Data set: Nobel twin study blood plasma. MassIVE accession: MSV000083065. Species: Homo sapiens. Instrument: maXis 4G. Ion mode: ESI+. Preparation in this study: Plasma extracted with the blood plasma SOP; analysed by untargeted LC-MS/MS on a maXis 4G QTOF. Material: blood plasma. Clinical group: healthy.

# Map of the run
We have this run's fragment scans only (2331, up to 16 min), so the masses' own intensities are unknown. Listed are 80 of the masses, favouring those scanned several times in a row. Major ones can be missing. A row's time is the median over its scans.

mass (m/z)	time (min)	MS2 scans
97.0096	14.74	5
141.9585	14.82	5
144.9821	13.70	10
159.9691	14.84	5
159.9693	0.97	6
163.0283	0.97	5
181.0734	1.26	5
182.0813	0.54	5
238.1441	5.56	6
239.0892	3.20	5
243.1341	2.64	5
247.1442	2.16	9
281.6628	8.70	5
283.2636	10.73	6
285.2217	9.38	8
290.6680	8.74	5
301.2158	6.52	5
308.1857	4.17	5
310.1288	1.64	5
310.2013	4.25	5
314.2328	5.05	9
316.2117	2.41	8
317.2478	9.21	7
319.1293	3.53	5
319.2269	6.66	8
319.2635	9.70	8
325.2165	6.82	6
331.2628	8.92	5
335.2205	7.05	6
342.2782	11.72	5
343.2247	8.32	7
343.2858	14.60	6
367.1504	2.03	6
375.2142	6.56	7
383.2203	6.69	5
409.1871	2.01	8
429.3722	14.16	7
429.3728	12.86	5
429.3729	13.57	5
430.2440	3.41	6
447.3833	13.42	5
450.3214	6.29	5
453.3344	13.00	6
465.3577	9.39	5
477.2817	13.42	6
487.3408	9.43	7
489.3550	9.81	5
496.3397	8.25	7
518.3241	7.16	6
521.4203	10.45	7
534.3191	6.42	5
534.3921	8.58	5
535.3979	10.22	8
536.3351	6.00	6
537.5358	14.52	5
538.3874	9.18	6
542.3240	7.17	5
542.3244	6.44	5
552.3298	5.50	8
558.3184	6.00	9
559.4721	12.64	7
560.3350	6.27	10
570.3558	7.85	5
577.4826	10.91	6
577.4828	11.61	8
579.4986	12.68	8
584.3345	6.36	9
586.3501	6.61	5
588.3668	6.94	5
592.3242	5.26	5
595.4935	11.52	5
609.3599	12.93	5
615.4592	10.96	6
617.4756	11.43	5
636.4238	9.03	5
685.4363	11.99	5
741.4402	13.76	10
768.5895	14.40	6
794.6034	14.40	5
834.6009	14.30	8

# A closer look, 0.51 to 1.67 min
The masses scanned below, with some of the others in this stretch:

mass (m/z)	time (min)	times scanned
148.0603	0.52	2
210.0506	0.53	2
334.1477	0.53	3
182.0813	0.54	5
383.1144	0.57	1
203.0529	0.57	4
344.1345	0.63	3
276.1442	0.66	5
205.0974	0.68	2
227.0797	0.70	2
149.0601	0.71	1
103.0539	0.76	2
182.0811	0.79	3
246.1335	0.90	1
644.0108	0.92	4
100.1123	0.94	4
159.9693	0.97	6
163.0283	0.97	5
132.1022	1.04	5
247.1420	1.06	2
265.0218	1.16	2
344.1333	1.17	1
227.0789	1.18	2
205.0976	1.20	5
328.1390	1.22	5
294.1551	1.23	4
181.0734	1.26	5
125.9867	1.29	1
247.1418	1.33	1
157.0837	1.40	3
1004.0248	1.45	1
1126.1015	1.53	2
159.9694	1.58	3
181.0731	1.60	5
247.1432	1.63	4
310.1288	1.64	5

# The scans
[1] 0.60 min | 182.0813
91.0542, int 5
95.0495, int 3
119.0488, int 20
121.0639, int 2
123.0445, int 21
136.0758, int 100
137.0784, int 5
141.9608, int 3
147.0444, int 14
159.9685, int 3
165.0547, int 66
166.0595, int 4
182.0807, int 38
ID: Composition C9H12NO3+; not identified further. Class: Carboxylic acids and derivatives.
Assigned peaks: 91.0542 C7H7+ (C2H5NO3 lost); 119.0488 C8H7O+ (CH5NO2 lost); 123.0445 C7H7O2+ (C2H5NO lost); 136.0758 C8H10NO+ (CH2O2 lost); 147.0444 C9H7O2+ (H2O + NH3 lost); 165.0547 C9H9O3+ (NH3 lost); 182.0807 C9H12NO3+ precursor

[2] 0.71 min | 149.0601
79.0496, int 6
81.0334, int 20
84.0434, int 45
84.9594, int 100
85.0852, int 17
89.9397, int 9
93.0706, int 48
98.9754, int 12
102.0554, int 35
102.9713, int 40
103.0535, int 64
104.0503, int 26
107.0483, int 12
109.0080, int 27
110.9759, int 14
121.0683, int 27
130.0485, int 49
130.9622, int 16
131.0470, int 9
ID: Composition C9H9O2+; not identified further. This scan alone may not settle the call. Some main peaks are unassigned, so the spectrum may be mixed.

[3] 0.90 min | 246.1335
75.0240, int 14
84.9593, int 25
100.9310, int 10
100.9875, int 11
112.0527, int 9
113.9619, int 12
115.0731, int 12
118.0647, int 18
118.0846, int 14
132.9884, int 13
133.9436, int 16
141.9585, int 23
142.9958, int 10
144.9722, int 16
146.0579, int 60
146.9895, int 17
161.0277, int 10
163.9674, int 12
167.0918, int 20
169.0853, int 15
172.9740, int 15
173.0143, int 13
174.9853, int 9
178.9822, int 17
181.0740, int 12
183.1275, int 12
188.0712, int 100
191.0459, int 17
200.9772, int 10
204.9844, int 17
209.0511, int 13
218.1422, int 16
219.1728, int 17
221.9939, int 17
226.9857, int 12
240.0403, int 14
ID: Ion formula probably C11H20NO5+. Some main peaks are unassigned, so the spectrum may be mixed.

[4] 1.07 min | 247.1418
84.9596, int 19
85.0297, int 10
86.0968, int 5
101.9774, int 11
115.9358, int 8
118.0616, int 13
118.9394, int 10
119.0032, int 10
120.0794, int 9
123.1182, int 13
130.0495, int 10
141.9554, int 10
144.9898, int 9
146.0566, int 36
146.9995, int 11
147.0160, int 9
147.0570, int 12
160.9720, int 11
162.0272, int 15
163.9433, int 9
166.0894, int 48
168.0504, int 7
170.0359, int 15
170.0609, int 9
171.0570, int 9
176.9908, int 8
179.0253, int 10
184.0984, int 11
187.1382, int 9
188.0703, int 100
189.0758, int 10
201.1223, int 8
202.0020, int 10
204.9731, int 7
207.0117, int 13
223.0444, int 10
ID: Fragments with one fitting formula: 86.0968 C5H12N+. No formula scored well. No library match.

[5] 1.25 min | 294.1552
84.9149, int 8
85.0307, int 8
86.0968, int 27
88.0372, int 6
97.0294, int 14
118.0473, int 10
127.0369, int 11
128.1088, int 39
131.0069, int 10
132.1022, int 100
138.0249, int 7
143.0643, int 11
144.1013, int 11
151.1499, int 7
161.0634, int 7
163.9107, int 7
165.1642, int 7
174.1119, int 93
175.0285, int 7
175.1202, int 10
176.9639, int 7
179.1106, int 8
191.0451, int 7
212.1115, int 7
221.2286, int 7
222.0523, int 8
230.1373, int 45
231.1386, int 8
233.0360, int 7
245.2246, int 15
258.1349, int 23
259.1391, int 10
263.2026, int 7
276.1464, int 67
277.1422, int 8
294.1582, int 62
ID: Mass differences fit 2 H2O to 258.1349, C6H10O5 to 132.1022. Fragments with one fitting formula: 132.1022 C6H14NO2+, 86.0968 C5H12N+. Commonly read as 86.0968 (leucine or isoleucine immonium), though other structures fit. No formula scored well. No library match.

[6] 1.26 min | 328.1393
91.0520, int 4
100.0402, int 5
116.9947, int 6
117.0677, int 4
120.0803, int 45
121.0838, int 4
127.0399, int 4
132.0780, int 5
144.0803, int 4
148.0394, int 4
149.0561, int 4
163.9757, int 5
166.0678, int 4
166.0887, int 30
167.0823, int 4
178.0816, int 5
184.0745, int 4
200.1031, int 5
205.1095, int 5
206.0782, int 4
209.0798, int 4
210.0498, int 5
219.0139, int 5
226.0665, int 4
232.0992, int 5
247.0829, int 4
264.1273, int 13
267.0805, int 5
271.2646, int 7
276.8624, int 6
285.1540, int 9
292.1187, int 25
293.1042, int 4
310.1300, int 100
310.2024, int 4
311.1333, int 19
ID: C15H22NO7+; most likely C15H21NO7 as [M+H]+. No structure assigned.

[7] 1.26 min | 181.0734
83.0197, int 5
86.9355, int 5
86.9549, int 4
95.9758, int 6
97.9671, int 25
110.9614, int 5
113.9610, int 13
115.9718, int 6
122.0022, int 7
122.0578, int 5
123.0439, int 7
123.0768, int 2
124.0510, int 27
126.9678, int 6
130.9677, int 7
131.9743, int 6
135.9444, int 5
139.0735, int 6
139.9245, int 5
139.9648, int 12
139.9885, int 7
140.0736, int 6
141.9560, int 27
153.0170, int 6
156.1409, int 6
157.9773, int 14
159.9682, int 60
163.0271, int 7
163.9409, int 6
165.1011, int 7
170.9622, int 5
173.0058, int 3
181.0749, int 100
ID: Likely inorganic or metal-containing ion.

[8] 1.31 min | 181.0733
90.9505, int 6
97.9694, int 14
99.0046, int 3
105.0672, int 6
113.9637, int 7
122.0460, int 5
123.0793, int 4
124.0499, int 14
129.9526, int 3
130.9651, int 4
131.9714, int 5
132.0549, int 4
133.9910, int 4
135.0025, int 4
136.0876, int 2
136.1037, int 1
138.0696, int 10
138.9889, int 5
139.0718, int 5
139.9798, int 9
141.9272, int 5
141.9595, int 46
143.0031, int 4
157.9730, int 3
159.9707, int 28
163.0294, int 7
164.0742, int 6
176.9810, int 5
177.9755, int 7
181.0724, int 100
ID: Likely inorganic or metal-containing ion. This scan alone may not settle the call.

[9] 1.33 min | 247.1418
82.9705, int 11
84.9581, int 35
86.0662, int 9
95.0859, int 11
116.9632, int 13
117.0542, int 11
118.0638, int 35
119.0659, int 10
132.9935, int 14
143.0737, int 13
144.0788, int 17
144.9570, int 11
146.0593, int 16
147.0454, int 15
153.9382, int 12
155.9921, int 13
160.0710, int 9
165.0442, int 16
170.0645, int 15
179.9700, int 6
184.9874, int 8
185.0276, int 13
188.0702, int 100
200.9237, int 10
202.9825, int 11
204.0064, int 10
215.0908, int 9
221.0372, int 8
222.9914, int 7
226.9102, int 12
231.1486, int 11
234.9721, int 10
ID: Fragments with one fitting formula: 95.0859 C7H11+. No formula scored well. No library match.

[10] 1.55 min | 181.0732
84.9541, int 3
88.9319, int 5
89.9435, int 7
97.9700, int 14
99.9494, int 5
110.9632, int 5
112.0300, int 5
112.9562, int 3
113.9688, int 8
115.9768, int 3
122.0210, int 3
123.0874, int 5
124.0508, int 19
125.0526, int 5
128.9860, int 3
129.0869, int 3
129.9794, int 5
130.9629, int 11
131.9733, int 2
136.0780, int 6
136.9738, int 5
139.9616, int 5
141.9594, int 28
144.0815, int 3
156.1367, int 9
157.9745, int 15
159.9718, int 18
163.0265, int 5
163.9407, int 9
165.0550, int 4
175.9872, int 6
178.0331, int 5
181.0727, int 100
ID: Likely inorganic or metal-containing ion. This scan alone may not settle the call.

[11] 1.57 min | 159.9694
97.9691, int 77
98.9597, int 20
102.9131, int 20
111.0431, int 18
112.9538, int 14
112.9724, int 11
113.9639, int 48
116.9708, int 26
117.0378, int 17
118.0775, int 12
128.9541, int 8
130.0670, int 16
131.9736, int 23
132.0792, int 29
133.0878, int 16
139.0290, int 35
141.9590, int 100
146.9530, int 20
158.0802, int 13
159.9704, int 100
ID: Likely inorganic or metal-containing ion.

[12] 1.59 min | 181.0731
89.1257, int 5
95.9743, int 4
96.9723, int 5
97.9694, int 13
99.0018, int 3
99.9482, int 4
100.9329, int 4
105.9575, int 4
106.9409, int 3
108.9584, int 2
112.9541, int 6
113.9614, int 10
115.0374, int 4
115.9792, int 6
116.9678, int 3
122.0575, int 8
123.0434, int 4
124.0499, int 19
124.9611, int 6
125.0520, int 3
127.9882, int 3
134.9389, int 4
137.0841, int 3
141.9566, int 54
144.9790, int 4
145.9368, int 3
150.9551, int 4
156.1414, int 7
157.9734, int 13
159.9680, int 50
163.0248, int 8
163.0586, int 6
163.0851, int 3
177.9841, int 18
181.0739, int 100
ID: Likely inorganic or metal-containing ion. This scan alone may not settle the call.

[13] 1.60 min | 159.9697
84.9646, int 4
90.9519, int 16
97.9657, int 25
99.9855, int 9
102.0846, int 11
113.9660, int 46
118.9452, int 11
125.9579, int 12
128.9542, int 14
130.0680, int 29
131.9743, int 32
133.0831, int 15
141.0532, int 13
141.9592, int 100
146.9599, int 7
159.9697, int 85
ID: Likely inorganic or metal-containing ion.

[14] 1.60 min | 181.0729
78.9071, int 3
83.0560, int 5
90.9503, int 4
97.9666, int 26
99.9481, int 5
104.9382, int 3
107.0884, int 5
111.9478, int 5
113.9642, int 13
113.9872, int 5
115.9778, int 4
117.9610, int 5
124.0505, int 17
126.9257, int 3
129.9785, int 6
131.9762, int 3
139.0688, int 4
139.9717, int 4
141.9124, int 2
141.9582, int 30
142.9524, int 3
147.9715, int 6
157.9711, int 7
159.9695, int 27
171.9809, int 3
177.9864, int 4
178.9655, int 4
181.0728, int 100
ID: Likely inorganic or metal-containing ion. This scan alone may not settle the call.

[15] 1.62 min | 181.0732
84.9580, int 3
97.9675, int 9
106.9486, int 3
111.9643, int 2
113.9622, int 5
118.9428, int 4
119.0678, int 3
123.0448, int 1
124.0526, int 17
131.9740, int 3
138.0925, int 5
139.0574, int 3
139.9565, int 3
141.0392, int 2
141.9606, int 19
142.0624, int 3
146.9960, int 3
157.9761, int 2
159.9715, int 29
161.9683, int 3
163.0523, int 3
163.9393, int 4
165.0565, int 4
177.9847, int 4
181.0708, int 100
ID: Likely inorganic or metal-containing ion.

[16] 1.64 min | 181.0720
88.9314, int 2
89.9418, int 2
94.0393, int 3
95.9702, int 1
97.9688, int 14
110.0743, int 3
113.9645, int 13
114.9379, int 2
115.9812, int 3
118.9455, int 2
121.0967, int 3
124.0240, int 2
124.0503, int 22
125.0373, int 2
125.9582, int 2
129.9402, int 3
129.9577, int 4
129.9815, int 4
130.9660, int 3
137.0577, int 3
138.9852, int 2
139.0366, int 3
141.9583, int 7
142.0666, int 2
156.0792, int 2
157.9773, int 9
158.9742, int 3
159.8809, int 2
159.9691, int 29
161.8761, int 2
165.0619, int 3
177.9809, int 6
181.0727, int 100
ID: Composition C7H9N4O2+; not identified further. This scan alone may not settle the call.

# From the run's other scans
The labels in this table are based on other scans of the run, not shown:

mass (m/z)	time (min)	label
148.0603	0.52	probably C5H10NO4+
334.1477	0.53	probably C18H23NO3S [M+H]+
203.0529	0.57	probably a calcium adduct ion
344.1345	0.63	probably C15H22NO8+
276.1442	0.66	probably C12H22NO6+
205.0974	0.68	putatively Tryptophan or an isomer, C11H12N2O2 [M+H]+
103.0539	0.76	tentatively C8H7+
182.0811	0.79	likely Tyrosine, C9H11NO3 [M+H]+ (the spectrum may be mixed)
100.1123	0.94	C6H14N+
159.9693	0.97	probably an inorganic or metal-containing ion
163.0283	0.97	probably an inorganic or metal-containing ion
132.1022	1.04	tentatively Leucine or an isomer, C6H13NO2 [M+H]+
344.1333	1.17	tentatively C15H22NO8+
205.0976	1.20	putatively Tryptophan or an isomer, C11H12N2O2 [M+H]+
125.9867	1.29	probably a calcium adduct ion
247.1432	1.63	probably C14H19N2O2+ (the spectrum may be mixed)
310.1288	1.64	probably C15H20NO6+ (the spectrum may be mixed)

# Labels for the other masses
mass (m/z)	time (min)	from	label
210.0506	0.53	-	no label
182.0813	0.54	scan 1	C9H12NO3+
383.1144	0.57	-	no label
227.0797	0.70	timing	probably [M+Na]+ of the molecule that gives 205.0974 (putatively Tryptophan or an isomer)
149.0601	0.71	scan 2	probably C9H9O2+ (the spectrum may be mixed)
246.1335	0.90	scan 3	tentatively C11H20NO5+ (the spectrum may be mixed)
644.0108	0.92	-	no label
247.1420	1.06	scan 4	no label
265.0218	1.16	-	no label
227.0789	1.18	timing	probably [M+Na]+ of the molecule that gives 205.0976 (putatively Tryptophan or an isomer)
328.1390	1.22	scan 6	probably C15H21NO7 [M+H]+
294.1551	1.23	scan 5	no label
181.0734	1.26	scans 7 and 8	probably an inorganic or metal-containing ion
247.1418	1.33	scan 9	no label
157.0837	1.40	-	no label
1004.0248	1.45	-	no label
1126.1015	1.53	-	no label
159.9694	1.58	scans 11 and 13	probably an inorganic or metal-containing ion
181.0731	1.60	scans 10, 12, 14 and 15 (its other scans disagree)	probably an inorganic or metal-containing ion

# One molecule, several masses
- At 0.68 min, 2 masses probably come from one molecule, putatively Tryptophan or an isomer (C11H12N2O2): 205.0974 [M+H]+ and 227.0797 [M+Na]+.
- At 1.20 min, 2 masses probably come from one molecule, putatively Tryptophan or an isomer (C11H12N2O2): 205.0976 [M+H]+ and 227.0789 [M+Na]+.